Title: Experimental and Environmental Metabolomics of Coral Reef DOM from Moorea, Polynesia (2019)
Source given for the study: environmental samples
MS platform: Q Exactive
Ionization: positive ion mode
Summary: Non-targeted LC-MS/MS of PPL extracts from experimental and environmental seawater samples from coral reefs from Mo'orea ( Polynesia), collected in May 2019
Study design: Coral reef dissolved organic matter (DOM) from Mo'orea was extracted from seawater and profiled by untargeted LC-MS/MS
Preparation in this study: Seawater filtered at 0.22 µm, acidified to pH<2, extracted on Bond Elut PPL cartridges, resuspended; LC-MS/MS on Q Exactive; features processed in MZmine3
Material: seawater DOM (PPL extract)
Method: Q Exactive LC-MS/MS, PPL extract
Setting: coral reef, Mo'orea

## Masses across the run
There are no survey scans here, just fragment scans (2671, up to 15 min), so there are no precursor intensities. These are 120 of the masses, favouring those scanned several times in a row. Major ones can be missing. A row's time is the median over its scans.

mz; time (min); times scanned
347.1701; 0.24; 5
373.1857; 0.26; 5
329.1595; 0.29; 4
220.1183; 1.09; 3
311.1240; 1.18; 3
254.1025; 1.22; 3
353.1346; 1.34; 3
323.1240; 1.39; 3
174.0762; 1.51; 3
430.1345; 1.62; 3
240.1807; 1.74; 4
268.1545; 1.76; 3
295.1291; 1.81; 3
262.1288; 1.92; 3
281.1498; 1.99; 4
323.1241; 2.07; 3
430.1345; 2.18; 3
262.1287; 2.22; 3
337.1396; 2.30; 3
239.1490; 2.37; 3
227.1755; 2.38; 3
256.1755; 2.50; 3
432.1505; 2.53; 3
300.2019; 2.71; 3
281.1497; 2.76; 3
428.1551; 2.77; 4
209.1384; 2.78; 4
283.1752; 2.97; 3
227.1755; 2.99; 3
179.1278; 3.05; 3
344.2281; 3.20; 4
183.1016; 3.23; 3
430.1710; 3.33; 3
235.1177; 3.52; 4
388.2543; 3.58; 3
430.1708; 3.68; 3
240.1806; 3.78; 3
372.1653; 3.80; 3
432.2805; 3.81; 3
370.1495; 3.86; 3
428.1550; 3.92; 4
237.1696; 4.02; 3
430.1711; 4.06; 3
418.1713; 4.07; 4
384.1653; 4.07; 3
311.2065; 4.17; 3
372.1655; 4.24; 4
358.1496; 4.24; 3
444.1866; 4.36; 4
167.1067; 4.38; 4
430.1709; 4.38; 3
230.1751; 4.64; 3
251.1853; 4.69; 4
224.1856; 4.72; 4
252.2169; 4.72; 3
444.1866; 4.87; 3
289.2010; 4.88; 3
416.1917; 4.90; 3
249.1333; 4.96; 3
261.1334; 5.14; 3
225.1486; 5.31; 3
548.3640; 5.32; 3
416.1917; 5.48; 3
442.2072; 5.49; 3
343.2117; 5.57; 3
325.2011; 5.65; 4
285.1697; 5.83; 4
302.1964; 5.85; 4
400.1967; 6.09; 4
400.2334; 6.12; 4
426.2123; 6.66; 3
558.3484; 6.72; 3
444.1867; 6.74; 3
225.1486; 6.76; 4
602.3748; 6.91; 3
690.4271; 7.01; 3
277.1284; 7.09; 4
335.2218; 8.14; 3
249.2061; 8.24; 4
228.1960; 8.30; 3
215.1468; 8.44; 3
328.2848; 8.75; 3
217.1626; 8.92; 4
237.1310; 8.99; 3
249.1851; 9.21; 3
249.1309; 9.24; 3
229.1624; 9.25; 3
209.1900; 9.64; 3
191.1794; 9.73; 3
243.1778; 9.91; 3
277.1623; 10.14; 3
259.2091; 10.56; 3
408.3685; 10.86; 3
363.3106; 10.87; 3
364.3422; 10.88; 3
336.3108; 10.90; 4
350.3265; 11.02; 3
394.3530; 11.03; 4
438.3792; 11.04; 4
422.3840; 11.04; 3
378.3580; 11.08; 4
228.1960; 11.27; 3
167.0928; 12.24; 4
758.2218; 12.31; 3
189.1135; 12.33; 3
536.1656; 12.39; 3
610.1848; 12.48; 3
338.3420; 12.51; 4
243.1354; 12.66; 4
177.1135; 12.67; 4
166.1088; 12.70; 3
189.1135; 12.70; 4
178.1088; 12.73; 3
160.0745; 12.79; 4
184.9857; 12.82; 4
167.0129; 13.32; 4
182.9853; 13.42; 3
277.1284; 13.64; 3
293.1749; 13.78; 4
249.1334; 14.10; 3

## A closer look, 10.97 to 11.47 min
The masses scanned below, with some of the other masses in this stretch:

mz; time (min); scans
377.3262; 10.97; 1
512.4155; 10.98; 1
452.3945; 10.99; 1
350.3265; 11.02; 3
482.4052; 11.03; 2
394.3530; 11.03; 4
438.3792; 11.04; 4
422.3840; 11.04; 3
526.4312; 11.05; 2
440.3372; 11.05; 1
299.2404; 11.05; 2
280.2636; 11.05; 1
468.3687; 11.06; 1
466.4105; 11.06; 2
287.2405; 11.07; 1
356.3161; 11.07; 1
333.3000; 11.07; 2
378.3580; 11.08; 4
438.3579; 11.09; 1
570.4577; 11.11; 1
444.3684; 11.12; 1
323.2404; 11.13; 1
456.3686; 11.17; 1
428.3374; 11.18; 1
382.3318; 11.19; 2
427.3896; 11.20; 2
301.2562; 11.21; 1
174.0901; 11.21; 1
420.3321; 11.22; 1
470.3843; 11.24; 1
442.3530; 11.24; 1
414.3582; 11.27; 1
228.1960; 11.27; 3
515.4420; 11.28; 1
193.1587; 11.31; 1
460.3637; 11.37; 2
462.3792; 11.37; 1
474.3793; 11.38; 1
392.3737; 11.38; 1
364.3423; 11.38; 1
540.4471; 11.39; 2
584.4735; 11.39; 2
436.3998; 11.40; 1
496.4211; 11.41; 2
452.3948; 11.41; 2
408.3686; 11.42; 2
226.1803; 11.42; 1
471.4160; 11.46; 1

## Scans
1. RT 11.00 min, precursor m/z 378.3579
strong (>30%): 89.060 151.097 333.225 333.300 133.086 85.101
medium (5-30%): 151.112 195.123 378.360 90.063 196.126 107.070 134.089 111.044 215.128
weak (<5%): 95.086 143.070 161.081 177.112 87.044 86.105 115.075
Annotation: Precursor loses C2H7N to 333.300. Peaks explained: 333.300 C19H41O4+, 151.112 C10H15O+, 151.097 C6H15O4+, 85.101 C6H13+. Tentatively 2-[2-(2-pentadecoxyethoxy)ethoxy]ethanol, CCCCCCCCCCCCCCCOCCOCCOCCO or a related isomer (C21H44O4, [M+NH4]+).
Ranked candidates for C21H44O4 [M+NH4]+: 2-[2-(2-pentadecoxyethoxy)ethoxy]ethanol, CCCCCCCCCCCCCCCOCCOCCOCCO: 0.23; none of these: 0.77

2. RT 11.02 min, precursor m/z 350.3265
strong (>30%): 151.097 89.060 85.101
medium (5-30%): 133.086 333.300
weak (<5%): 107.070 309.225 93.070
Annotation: Precursor loses NH3 to 333.300. Assigned ions: 151.097 C6H15O4+, 85.101 C6H13+. Tentatively 2-[2-(2-tridecoxyethoxy)ethoxy]ethanol, CCCCCCCCCCCCCOCCOCCOCCO or a related isomer (C19H40O4, [M+NH4]+). Class: Organooxygen compounds.

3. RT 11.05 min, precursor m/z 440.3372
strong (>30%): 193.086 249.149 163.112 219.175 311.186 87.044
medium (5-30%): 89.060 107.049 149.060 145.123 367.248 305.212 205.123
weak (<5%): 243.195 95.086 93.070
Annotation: Fragment formulas: 311.186 C17H27O5+, 219.175 C15H23O+, 193.086 C11H13O3+, 163.112 C11H15O+, 107.049 C7H7O+, 87.044 C4H7O2+. Ion C25H46NO5+, likely [M+NH4]+ of C25H42O5; structure open. Class: Benzene and substituted derivatives.

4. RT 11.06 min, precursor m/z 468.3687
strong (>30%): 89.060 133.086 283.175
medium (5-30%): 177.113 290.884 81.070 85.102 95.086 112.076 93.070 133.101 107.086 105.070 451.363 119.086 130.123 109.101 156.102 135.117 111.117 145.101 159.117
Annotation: Fragments: 95.086 C7H11+, 93.070 C7H9+, 85.102 C6H13+, 81.070 C6H9+. Ion C27H50NO5+, likely [M+NH4]+ of C27H46O5; structure open.

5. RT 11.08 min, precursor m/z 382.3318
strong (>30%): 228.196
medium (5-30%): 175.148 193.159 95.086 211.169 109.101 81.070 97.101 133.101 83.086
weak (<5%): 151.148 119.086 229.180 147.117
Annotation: Best ion formula, uncertain: C23H44NO3+.

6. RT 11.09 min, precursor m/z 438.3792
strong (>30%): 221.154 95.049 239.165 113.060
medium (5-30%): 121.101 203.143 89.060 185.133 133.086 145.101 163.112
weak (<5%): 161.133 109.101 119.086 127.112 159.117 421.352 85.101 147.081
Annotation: Tentatively 2-[2-[2-[2-(2-tridecoxyethoxy)ethoxy]ethoxy]ethoxy]ethanol, CCCCCCCCCCCCCOCCOCCOCCOCCOCCO or a related isomer (C23H48O6, [M+NH4]+). Class: Organooxygen compounds.
Ranked candidates for C23H48O6 [M+NH4]+: 2-[2-[2-[2-(2-tridecoxyethoxy)ethoxy]ethoxy]ethoxy]ethanol, CCCCCCCCCCCCCOCCOCCOCCOCCOCCO: 0.14; none of these: 0.86

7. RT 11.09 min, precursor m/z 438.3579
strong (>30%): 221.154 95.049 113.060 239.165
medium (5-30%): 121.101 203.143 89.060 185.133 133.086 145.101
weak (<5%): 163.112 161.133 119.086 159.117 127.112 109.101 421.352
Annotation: Assigned product ions: 239.165 C14H23O3+, 221.154 C14H21O2+, 203.143 C14H19O+, 121.101 C9H13+, 113.060 C6H9O2+, 95.049 C6H7O+. Best ion formula, uncertain: C26H48NO4+.

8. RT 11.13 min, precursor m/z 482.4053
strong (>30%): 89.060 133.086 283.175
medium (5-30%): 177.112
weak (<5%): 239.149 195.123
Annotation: Ion C25H56NO7+, likely [M+NH4]+ of C25H52O7; structure open. Class: Organooxygen compounds.
Ranked candidates for C25H52O7 [M+NH4]+: CCCCCCCCCCCCCOCCOCCOCCOCCOCCOCCO: 0.27; CCCCCCCCCCCC(C)OCCOCCOCCOCCOCCOCCO (in silico): 0.08; none of these: 0.65

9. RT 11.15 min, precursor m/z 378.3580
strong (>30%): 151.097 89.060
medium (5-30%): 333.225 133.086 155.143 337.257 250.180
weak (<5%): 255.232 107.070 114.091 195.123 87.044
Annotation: Fragment formulas: 155.143 C10H19O+, 151.097 C6H15O4+. Ion C21H48NO4+, likely [M+NH4]+ of C21H44O4; structure open. Class: Organooxygen compounds.
Ranked candidates for C21H44O4 [M+NH4]+: 2-[2-(2-pentadecoxyethoxy)ethoxy]ethanol, CCCCCCCCCCCCCCCOCCOCCOCCO: 0.51; none of these: 0.49

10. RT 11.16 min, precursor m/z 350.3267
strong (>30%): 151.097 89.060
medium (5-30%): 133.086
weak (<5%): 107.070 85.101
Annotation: Tentatively 2-[2-(2-tridecoxyethoxy)ethoxy]ethanol, CCCCCCCCCCCCCOCCOCCOCCO or a related isomer (C19H40O4, [M+NH4]+). Class: Organooxygen compounds.

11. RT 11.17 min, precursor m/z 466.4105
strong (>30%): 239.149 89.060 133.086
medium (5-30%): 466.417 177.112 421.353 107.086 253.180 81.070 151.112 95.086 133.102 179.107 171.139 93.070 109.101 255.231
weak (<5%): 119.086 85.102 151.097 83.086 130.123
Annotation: Ion C25H56NO6+, likely [M+NH4]+ of C25H52O6; structure open.
Ranked candidates for C25H52O6 [M+NH4]+: CCCCCCCCCCCCCCCOCCOCCOCCOCCOCCO: 0.22; CCCCCCCCCCCCCC(C)OCCOCCOCCOCCOCCO (in silico): 0.04; none of these: 0.74

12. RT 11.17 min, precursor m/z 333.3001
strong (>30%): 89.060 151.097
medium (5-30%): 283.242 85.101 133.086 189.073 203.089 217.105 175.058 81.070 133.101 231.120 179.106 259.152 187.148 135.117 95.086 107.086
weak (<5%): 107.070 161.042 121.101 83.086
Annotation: Appears at about the same time as scan 2, and the two masses fit one molecule, C19H40O4, as [M+NH4]+ there and [M+H]+ here. Fragment formulas: 151.097 C6H15O4+, 135.117 C10H15+, 133.101 C10H13+, 95.086 C7H11+, 85.101 C6H13+, 81.070 C6H9+. Tentatively 2-[2-(2-tridecoxyethoxy)ethoxy]ethanol, CCCCCCCCCCCCCOCCOCCOCCO or a related isomer (C19H40O4, [M+H]+). Class: Organooxygen compounds.
Ranked candidates for C19H40O4 [M+H]+: 2-[2-(2-tridecoxyethoxy)ethoxy]ethanol, CCCCCCCCCCCCCOCCOCCOCCO: 0.18; none of these: 0.82

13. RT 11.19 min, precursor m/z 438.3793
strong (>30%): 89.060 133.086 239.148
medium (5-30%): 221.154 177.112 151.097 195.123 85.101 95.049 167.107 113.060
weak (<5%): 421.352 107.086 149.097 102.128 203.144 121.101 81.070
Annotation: Ion C23H52NO6+, likely [M+NH4]+ of C23H48O6; structure open. Class: Organooxygen compounds.
Ranked candidates for C23H48O6 [M+NH4]+: 2-[2-[2-[2-(2-tridecoxyethoxy)ethoxy]ethoxy]ethoxy]ethanol, CCCCCCCCCCCCCOCCOCCOCCOCCOCCO: 0.13; CCCCCCCCCCCC(C)OCCOCCOCCOCCOCCO (in silico): 0.08; CCCCCCCC(CCCCC)OCCOCCOCCOCCOCCO: 0.03; none of these: 0.76

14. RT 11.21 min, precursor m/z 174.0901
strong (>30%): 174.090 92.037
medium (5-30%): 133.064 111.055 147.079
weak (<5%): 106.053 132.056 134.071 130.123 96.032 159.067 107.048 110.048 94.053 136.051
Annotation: Precursor loses HCN to 147.079. Small ions: 134.071 C7H8N3+, 132.056 C7H6N3+.

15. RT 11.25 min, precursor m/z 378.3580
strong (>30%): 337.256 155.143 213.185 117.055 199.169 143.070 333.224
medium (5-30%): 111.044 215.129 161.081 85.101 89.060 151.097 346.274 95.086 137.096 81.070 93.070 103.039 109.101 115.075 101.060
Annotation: Ion C21H48NO4+, likely [M+NH4]+ of C21H44O4; structure open. This scan alone may not settle the call.
Ranked candidates for C21H44O4 [M+NH4]+: 2-[2-(2-pentadecoxyethoxy)ethoxy]ethanol, CCCCCCCCCCCCCCCOCCOCCOCCO: 0.43; none of these: 0.57

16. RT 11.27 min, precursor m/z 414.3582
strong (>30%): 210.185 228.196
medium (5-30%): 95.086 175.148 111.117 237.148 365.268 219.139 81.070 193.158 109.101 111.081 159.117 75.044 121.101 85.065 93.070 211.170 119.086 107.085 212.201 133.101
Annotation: Best ion formula, uncertain: C24H48NO4+.

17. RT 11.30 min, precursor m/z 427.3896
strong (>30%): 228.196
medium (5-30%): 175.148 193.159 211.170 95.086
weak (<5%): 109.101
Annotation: Best ion formula, uncertain: C25H51N2O3+. Another ion of the same compound would help confirm this.

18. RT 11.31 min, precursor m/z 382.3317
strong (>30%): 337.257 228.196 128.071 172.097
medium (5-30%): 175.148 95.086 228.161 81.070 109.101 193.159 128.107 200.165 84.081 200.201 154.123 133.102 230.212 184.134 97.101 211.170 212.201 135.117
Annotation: Ion C23H44NO3+, likely [M+H]+ of C23H43NO3; structure open.

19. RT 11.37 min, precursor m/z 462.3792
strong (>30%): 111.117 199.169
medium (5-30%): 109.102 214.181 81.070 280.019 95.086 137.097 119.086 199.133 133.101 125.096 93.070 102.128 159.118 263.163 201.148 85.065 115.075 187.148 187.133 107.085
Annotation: Best ion formula, uncertain: C25H52NO6+. This scan alone may not settle the call.

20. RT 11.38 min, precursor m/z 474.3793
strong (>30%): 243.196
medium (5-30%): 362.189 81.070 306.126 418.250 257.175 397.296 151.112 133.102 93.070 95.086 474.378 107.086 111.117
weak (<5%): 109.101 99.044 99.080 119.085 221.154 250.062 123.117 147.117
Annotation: Best ion formula, uncertain: C26H52NO6+. This scan alone may not settle the call.

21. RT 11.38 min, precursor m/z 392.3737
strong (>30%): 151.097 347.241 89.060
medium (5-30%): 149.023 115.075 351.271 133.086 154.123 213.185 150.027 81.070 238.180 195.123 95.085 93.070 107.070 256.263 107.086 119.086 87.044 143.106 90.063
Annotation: Ion C22H50NO4+, likely [M+NH4]+ of C22H46O4; structure open.
Ranked candidates for C22H46O4 [M+NH4]+: 2-[2-(2-hexadecoxyethoxy)ethoxy]ethanol, CCCCCCCCCCCCCCCCOCCOCCOCCO: 0.46; none of these: 0.54

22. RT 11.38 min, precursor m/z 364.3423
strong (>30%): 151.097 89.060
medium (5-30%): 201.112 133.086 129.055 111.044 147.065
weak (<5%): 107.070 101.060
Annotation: Ion C20H46NO4+, likely [M+NH4]+ of C20H42O4; structure open. Class: Organooxygen compounds.
Ranked candidates for C20H42O4 [M+NH4]+: 2-[2-(2-tetradecoxyethoxy)ethoxy]ethanol, CCCCCCCCCCCCCCOCCOCCOCCO: 0.46; 2-[2-(2-tetradecan-2-yloxyethoxy)ethoxy]ethanol, CCCCCCCCCCCCC(C)OCCOCCOCCO: 0.11; none of these: 0.43

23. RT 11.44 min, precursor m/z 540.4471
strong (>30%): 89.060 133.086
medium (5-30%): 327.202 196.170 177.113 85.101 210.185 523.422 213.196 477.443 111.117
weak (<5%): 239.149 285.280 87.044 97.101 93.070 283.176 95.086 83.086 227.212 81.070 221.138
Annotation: The ion is C28H62NO8+. Class: Organooxygen compounds.

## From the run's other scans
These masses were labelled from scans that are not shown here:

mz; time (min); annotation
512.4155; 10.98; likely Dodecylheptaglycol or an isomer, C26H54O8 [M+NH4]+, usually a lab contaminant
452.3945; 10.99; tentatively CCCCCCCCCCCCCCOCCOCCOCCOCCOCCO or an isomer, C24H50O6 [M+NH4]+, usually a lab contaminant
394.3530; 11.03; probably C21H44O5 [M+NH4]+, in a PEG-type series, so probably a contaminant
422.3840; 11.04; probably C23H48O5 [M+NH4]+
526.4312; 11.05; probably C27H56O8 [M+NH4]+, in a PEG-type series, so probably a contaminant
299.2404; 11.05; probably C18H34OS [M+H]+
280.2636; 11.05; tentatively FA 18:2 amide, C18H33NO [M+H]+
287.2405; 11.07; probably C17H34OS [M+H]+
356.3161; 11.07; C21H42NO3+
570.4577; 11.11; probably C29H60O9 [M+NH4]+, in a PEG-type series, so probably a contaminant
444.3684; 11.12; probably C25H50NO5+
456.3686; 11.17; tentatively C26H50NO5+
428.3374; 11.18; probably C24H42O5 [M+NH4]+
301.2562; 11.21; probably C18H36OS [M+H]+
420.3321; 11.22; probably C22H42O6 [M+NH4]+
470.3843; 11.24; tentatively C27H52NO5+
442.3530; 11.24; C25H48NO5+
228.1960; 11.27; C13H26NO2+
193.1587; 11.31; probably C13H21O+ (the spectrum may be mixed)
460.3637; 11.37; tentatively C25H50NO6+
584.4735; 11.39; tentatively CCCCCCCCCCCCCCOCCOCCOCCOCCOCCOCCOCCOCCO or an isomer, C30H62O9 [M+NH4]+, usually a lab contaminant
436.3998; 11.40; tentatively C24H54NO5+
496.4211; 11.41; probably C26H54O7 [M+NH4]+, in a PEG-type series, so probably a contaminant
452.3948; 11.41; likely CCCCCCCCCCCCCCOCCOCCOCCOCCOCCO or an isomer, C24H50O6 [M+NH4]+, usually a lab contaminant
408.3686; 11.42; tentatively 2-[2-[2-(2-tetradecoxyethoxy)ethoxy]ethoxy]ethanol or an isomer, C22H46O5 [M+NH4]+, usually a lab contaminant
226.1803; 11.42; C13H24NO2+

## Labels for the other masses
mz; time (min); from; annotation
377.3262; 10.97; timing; probably [M+H]+ of the molecule that gives 394.3530 (C21H44O5), in a PEG-type series, so probably a contaminant
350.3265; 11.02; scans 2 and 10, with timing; probably [M+NH4]+ of the molecule that gives 333.3000 (tentatively 2-[2-(2-tridecoxyethoxy)ethoxy]ethanol or an isomer), usually a lab contaminant
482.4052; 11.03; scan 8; probably C25H52O7 [M+NH4]+, in a PEG-type series, so probably a contaminant
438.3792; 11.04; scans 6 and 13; tentatively 2-[2-[2-[2-(2-tridecoxyethoxy)ethoxy]ethoxy]ethoxy]ethanol or an isomer, C23H48O6 [M+NH4]+, usually a lab contaminant
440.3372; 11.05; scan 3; probably C25H42O5 [M+NH4]+
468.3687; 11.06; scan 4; probably C27H46O5 [M+NH4]+
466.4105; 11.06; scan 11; probably C25H52O6 [M+NH4]+
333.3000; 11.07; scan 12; tentatively 2-[2-(2-tridecoxyethoxy)ethoxy]ethanol or an isomer, C19H40O4 [M+H]+, usually a lab contaminant
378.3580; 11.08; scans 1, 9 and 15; tentatively 2-[2-(2-pentadecoxyethoxy)ethoxy]ethanol or an isomer, C21H44O4 [M+NH4]+, usually a lab contaminant
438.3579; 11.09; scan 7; tentatively C26H48NO4+
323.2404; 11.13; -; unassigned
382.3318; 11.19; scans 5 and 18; probably C23H43NO3 [M+H]+
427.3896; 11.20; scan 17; tentatively C25H51N2O3+
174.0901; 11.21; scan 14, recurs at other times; unassigned (perhaps background, or a peak's tail)
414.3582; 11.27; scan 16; tentatively C24H48NO4+
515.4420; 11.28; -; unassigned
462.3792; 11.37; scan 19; tentatively C25H52NO6+
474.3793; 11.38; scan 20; tentatively C26H52NO6+
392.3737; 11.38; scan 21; probably C22H46O4 [M+NH4]+
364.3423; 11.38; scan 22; probably C20H42O4 [M+NH4]+, in a PEG-type series, so probably a contaminant
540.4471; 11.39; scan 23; C28H62NO8+, in a PEG-type series, so probably a contaminant
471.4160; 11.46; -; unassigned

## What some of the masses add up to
- At 11.03 min, 2 masses probably come from one molecule, C21H44O5, in a PEG-type series, so probably a contaminant: 394.3530 [M+NH4]+ and 377.3262 [M+H]+.
- At 11.07 min, 2 masses probably come from one molecule, tentatively 2-[2-(2-tridecoxyethoxy)ethoxy]ethanol or an isomer (C19H40O4), usually a lab contaminant: 333.3000 [M+H]+ and 350.3265 [M+NH4]+.